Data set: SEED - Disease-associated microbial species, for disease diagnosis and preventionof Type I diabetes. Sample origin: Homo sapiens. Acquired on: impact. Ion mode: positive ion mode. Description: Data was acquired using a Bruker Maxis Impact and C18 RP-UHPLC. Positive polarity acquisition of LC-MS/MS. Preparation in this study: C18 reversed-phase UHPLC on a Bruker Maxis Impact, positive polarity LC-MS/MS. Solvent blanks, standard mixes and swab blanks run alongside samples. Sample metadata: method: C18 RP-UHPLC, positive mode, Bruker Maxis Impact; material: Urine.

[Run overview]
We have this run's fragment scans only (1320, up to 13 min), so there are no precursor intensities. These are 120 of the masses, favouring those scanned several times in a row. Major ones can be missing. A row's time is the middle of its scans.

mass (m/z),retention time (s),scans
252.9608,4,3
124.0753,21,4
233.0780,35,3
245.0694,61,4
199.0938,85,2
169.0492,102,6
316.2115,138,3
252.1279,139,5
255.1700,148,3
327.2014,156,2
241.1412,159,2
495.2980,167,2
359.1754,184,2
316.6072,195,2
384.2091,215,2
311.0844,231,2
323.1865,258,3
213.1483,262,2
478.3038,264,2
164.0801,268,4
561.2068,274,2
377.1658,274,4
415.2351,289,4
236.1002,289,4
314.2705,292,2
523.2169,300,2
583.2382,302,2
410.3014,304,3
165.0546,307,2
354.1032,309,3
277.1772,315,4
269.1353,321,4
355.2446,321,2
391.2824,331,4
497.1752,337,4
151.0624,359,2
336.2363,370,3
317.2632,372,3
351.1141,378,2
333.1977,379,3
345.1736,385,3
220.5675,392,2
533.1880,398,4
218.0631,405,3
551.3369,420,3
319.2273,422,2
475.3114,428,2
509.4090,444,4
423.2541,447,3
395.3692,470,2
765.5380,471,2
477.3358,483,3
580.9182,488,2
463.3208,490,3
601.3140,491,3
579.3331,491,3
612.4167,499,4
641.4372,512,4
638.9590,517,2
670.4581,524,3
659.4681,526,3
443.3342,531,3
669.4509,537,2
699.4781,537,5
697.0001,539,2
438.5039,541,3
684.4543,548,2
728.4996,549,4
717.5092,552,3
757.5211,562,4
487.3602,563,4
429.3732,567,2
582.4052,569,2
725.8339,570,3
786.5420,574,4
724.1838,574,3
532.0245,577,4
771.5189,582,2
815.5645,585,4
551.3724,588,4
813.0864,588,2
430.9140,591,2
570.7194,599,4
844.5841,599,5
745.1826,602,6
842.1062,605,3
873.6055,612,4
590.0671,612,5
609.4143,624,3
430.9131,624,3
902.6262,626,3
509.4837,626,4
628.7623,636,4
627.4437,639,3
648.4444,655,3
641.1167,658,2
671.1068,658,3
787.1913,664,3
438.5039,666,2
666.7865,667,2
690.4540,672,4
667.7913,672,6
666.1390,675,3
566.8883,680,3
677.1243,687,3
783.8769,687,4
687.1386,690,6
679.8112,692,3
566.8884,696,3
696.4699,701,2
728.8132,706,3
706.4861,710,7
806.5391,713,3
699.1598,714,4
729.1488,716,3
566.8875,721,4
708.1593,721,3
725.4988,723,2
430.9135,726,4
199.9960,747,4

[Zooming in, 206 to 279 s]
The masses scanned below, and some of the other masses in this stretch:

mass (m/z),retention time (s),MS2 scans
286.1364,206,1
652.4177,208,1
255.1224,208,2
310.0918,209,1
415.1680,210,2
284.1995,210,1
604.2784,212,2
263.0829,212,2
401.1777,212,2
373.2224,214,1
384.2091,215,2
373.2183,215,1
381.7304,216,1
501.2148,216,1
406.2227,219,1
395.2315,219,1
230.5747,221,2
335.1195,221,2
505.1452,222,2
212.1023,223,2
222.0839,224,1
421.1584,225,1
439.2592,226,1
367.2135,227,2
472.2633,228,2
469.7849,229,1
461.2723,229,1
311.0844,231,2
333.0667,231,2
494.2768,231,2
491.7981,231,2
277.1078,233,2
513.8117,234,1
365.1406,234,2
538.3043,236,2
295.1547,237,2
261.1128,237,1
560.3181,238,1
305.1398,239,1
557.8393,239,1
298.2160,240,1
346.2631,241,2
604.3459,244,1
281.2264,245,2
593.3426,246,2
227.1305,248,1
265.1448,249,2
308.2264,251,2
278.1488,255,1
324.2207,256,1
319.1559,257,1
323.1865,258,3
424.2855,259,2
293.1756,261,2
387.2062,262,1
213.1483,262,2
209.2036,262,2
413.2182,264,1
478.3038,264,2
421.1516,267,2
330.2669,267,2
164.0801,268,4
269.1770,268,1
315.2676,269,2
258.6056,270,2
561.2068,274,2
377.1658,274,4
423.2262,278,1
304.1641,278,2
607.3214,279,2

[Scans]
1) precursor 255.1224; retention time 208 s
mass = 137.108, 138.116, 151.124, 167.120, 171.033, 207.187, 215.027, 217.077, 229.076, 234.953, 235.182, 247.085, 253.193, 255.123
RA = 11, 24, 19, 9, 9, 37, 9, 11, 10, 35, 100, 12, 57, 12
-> Best ion formula, uncertain: C13H19O5+. A better scan would help confirm this. Much of the strong signal is not assigned to this ion.

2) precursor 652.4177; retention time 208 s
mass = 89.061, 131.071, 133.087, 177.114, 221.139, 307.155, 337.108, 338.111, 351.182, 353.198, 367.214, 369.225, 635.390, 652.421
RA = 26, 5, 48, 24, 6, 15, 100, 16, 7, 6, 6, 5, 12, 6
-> Composition C28H62NO15+; not identified further. Confidence 0.98. Class: Organooxygen compounds.
Assigned peaks:
  635.390 C28H59O15+ loss of NH3
  353.198 C19H29O6+
  351.182 C19H27O6+
  307.155 C17H23O5+
  221.139 C10H21O5+
  177.114 C8H17O4+
  133.087 C6H13O3+
  131.071 C6H11O3+
  89.061 C4H9O2+

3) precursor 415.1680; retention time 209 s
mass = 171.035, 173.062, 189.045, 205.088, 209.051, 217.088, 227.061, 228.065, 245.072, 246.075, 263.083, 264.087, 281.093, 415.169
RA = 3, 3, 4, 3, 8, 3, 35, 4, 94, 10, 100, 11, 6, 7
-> Tentative formulas, best first: C22H27N2O4S+ 0.34. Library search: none.

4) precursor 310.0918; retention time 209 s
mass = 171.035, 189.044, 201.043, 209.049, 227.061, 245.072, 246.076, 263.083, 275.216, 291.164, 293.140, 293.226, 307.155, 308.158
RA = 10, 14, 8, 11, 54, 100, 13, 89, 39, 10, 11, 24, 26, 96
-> No confident formula. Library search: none.

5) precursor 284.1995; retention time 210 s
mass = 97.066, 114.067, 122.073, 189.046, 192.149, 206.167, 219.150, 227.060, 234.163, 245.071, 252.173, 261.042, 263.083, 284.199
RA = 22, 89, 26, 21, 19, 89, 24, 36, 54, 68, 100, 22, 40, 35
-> Precursor loses CH4O to 252.173. No confident formula. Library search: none.

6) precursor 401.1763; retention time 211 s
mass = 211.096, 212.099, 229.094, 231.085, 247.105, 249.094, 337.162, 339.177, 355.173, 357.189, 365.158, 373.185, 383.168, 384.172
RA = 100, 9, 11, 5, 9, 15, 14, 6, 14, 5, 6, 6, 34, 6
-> Precursor loses H2O to 383.168, CH2O2 to 355.173, CH2O2 + H2O to 337.162. No confident formula. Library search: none.

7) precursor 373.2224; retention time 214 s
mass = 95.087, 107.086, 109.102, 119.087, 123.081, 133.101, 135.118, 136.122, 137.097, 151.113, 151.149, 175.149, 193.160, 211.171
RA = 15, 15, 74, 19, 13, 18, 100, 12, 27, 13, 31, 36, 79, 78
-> Likely formula C19H32O7 ([M+H]+, ion C19H33O7+). Confidence 0.97.
Candidates for C19H32O7 [M+H]+, with the chance of each:
  CC1=CC(=O)CC(C)(C)C1CCC(C)OC1OC(CO)C(O)C(O)C1O 0.12
  none of these 0.88
Assigned peaks:
  211.171 C13H23O2+ loss of C6H10O5
  193.160 C13H21O+ loss of C6H12O6
  175.149 C13H19+ loss of C6H14O7
  151.149 C11H19+
  151.113 C10H15O+
  137.097 C9H13O+
  135.118 C10H15+
  133.101 C10H13+
  123.081 C8H11O+
  119.087 C9H11+
  109.102 C8H13+
  107.086 C8H11+
  95.087 C7H11+

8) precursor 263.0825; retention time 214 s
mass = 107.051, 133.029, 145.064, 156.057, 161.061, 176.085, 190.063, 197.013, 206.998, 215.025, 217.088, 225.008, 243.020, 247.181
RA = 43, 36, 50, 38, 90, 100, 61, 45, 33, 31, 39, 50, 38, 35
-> Tentative formulas, best first: C14H16O3P+ 0.83. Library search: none.

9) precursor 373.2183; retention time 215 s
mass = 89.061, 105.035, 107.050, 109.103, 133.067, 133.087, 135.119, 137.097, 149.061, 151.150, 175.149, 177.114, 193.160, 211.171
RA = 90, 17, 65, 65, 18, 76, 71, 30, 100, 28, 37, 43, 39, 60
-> Likely formula C19H32O7 ([M+H]+, ion C19H33O7+). A better scan would help confirm this. Confidence 0.90.
Candidates for C19H32O7 [M+H]+, with the chance of each:
  CC1=CC(=O)CC(C)(C)C1CCC(C)OC1OC(CO)C(O)C(O)C1O 0.11
  none of these 0.89
Assigned peaks:
  211.171 C13H23O2+ loss of C6H10O5
  193.160 C13H21O+ loss of C6H12O6
  177.114 C8H17O4+ loss of C11H16O3
  175.149 C13H19+ loss of C6H14O7
  151.150 C11H19+
  149.061 C9H9O2+
  137.097 C9H13O+
  135.119 C10H15+
  133.087 C6H13O3+
  133.067 C9H9O+
  109.103 C8H13+
  107.050 C7H7O+
  105.035 C7H5O+
  89.061 C4H9O2+

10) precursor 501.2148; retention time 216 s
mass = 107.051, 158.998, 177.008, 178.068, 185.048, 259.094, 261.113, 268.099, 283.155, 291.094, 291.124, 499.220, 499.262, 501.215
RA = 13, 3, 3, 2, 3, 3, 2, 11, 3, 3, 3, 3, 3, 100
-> Best ion formula, uncertain: C25H34NaO9+. A better scan would help confirm this.

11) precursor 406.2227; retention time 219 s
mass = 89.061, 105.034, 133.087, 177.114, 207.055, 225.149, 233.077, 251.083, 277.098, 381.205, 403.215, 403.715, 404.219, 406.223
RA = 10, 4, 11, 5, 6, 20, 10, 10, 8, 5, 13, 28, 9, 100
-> Best ion formula, uncertain: C22H32NO6+. Another ion of the same compound would help confirm this.

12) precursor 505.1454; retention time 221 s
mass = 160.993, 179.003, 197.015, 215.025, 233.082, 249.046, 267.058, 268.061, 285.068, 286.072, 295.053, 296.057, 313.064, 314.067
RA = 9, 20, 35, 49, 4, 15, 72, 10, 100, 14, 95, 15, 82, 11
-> Probably not a sample metabolite as such: iron adduct ion, FeC17H34N2O10Na+. Confidence 0.68.

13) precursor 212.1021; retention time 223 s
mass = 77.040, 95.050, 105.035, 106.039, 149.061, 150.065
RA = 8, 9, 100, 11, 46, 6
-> Tentative formulas, best first: C9H14N3O3+ 0.60. If right, neutral C9H13N3O3, [M+H]+. Assuming C9H14N3O3+: peaks explained: 105.035 C7H5O+, 95.050 C6H7O+, 77.040 C6H5+. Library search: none.

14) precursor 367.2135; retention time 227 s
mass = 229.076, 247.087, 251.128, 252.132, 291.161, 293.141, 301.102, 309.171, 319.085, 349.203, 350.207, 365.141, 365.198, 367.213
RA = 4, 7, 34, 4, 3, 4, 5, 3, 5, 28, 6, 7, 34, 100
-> Best ion formula, uncertain: C18H32NaO6+. A better scan would help confirm this.

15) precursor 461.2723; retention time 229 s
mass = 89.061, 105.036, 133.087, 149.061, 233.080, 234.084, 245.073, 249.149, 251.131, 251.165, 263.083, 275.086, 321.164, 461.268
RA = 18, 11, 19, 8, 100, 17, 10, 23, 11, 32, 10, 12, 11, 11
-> Low-mass fragments fit 89.061 C4H9O2+. No confident formula. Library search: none.

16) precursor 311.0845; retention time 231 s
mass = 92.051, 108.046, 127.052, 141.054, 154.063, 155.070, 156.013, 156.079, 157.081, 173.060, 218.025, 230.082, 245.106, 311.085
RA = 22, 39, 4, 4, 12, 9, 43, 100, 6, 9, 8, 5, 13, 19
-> Tentatively Sulfadimethoxine, COc1cc(NS(=O)(=O)c2ccc(N)cc2)nc(OC)n1 or a related isomer (C12H14N4O4S, [M+H]+). Another ion of the same compound would help confirm this. Confidence 0.59.
Assigned peaks:
  311.085 C12H15N4O4S+ precursor
  245.106 C12H13N4O2+ loss of H2O2S
  156.013 C6H6NO2S+ loss of C6H9N3O2
  155.070 C8H11O3+ loss of C4H4N4OS
  127.052 C5H7N2O2+ loss of C7H8N2O2S
  108.046 C6H6NO+
  92.051 C6H6N+

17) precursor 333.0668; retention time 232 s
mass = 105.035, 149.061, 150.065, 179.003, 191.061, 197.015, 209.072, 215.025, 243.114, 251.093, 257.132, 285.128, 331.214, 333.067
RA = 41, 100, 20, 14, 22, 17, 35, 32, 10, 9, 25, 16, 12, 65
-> Comes out with scan 16, and the two masses fit one molecule, C12H14N4O4S, as [M+H]+ there and [M+Na]+ here. Tentatively Sulfadimethoxine, COc1cc(NS(=O)(=O)c2ccc(N)cc2)nc(OC)n1 or a related isomer (C12H14N4O4S, [M+Na]+). A better scan would help confirm this. Confidence 0.68.
Candidates for C12H14N4O4S [M+Na]+, with the chance of each:
  Sulfadimethoxine, COc1cc(NS(=O)(=O)c2ccc(N)cc2)nc(OC)n1 0.23
  none of these 0.77
Assigned peaks:
  333.067 C12H14N4NaO4S+ precursor
  251.093 C12H12N4NaO+ loss of H2O3S
  149.061 C9H9O2+ loss of C3H5N4NaO2S
  105.035 C7H5O+

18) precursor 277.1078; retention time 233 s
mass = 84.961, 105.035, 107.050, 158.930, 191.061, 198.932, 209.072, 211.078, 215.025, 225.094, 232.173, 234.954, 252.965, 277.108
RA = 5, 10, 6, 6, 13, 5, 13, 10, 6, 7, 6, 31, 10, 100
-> Reads as inorganic or metal-containing ion. A better scan would help confirm this. Confidence 0.61.

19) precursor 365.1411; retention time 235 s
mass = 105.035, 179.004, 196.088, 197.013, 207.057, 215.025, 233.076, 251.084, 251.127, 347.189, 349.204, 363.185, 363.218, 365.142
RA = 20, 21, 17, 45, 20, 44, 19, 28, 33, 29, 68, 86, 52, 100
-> Best ion formula, uncertain: C20H22NaO5+. Another ion of the same compound would help confirm this.

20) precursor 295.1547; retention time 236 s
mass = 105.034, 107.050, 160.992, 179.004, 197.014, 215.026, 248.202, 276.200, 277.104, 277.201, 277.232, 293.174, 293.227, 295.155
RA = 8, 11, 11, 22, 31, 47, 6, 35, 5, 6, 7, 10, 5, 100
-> No confident formula. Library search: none.

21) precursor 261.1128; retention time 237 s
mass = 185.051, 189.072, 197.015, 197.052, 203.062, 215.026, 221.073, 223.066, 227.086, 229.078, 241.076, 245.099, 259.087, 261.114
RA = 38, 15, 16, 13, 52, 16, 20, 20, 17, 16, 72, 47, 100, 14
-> Best ion formula, uncertain: C15H17O4+. A better scan would help confirm this. Much of the strong signal is not assigned to this ion.

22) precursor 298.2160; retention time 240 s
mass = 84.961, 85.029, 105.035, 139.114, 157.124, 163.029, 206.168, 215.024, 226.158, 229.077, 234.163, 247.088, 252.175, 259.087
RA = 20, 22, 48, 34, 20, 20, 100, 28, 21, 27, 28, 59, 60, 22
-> Precursor loses C2H6O to 252.175. Low-mass fragments fit 85.029 C4H5O2+. No confident formula. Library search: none.

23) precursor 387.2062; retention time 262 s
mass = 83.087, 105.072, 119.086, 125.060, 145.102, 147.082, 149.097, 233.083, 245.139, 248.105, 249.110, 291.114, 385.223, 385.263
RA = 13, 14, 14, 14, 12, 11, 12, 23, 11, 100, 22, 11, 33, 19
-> Low-mass fragments fit 83.087 C6H11+. No confident formula. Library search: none.

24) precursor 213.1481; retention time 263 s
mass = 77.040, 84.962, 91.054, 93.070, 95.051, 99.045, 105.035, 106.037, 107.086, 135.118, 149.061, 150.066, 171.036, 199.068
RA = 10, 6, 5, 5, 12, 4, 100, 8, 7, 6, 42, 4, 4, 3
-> Best ion formula, uncertain: C12H21O3+. A better scan would help confirm this. Confidence 0.79.
Assigned peaks:
  135.118 C10H15+ loss of C2H6O3
  107.086 C8H11+ loss of C4H10O3
  105.035 C7H5O+
  95.051 C6H7O+ loss of C6H14O2
  93.070 C7H9+ loss of C5H12O3
  91.054 C7H7+
  77.040 C6H5+

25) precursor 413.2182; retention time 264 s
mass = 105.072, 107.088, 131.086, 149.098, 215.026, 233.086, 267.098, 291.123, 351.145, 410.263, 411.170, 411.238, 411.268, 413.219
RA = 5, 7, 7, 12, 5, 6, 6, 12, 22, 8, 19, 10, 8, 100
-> Best ion formula, uncertain: C19H34NaO8+. Another ion of the same compound would help confirm this.

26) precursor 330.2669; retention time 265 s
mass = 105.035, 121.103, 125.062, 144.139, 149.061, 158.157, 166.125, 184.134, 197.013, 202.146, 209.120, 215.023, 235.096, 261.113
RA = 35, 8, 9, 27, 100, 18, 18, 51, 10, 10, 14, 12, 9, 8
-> Composition C18H36NO4+; not identified further. A better scan would help confirm this. Confidence 0.94.
Assigned peaks:
  202.146 C10H20NO3+ loss of C8H16O
  184.134 C10H18NO2+ loss of C8H18O2
  149.061 C9H9O2+
  144.139 C8H18NO+ loss of C10H18O3
  125.062 C7H9O2+
  121.103 C9H13+
  105.035 C7H5O+

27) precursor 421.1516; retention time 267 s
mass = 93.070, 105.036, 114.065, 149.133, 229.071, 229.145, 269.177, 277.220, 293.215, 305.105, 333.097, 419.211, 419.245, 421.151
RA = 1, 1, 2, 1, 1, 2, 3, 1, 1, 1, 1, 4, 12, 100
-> No confident formula. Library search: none.

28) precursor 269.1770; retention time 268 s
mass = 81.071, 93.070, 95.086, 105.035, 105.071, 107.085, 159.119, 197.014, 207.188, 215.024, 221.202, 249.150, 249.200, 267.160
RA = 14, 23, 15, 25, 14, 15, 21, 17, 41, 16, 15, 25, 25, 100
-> Best ion formula, uncertain: C15H25O4+. A better scan would help confirm this.

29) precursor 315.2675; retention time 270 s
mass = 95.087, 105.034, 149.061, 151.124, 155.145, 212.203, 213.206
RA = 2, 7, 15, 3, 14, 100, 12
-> [M+H]+ of C17H34N2O3; best candidate, uncertain: 2-[3-(decanoylamino)propyl-dimethylazaniumyl]acetate, CCCCCCCCCC(=O)NCCC[N+](C)(C)CC(=O)[O-]. Confidence 0.52.
Candidates for C17H34N2O3 [M+H]+, with the chance of each:
  2-[3-(decanoylamino)propyl-dimethylazaniumyl]acetate, CCCCCCCCCC(=O)NCCC[N+](C)(C)CC(=O)[O-] 0.52
  none of these 0.48
Assigned peaks:
  212.203 C13H26NO+ loss of C4H9NO2
  155.145 C10H19O+ loss of C7H16N2O2
  149.061 C9H9O2+
  105.034 C7H5O+

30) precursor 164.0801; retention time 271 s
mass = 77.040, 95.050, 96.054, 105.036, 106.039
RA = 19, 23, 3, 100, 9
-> Best ion formula, uncertain: C10H11O2+. The selected precursor is its M+1 isotope peak.

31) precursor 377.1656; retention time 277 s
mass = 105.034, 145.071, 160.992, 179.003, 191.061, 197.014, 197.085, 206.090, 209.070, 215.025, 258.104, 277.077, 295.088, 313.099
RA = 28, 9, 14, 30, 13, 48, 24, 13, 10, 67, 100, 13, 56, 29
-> Tentative formulas, best first: C18H25N4O3S+ 0.15. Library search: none.

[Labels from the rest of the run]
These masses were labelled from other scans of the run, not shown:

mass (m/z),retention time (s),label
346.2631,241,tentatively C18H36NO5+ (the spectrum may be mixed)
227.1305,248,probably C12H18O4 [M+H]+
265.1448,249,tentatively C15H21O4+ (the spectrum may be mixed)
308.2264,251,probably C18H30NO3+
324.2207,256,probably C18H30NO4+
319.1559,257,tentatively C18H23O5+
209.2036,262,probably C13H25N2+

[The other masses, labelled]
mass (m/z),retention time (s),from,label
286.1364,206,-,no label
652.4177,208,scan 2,C28H62NO15+
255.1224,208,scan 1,tentatively C13H19O5+ (the spectrum may be mixed)
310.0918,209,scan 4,no label
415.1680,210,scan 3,no label
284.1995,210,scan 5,no label
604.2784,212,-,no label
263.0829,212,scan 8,no label
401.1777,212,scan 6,no label
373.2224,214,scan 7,probably C19H32O7 [M+H]+
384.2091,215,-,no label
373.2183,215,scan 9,probably C19H32O7 [M+H]+
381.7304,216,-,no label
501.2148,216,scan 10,tentatively C25H34NaO9+
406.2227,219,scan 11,"tentatively C22H32NO6+, in a PEG-type series, so probably a contaminant"
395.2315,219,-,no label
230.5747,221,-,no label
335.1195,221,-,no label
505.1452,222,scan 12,probably an iron adduct ion
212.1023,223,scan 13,no label
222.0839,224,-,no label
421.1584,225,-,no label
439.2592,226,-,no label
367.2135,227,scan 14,tentatively C18H32NaO6+
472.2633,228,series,"probably a PEG-type polymer or detergent, one of a series with steps of C2H4O"
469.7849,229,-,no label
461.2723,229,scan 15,no label
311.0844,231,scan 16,"tentatively Sulfadimethoxine or an isomer, C12H14N4O4S [M+H]+, often an added standard"
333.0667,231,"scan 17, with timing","probably [M+Na]+ of the molecule that gives 311.0844 (tentatively Sulfadimethoxine or an isomer), often an added standard"
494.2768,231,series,"probably a PEG-type polymer or detergent, one of a series with steps of C2H4O"
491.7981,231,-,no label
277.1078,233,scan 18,probably an inorganic or metal-containing ion
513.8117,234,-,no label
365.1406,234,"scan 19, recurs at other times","tentatively C20H22NaO5+ (perhaps background, or a peak's tail)"
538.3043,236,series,"probably a PEG-type polymer or detergent, one of a series with steps of C2H4O"
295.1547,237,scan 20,no label
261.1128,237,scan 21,tentatively C15H17O4+ (the spectrum may be mixed)
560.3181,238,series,"probably a PEG-type polymer or detergent, one of a series with steps of C2H4O"
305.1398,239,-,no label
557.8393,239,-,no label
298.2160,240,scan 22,no label
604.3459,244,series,"probably a PEG-type polymer or detergent, one of a series with steps of C2H4O"
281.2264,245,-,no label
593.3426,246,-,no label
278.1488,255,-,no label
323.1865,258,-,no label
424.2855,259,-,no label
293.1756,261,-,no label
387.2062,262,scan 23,no label
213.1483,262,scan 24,tentatively C12H21O3+
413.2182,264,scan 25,tentatively C19H34NaO8+
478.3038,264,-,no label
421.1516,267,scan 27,no label
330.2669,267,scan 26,probably C18H36NO4+
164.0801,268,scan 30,perhaps an isotope peak of C10H11O2+
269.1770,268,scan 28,tentatively C15H25O4+
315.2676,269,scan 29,"tentatively 2-[3-(decanoylamino)propyl-dimethylazaniumyl]acetate, C17H34N2O3 [M+H]+, usually a lab contaminant"
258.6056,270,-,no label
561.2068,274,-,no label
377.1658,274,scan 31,no label
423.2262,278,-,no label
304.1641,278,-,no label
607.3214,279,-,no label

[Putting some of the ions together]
- At 231 s, 2 masses probably come from one molecule, tentatively Sulfadimethoxine or an isomer (C12H14N4O4S), often an added standard: 311.0844 [M+H]+ and 333.0667 [M+Na]+.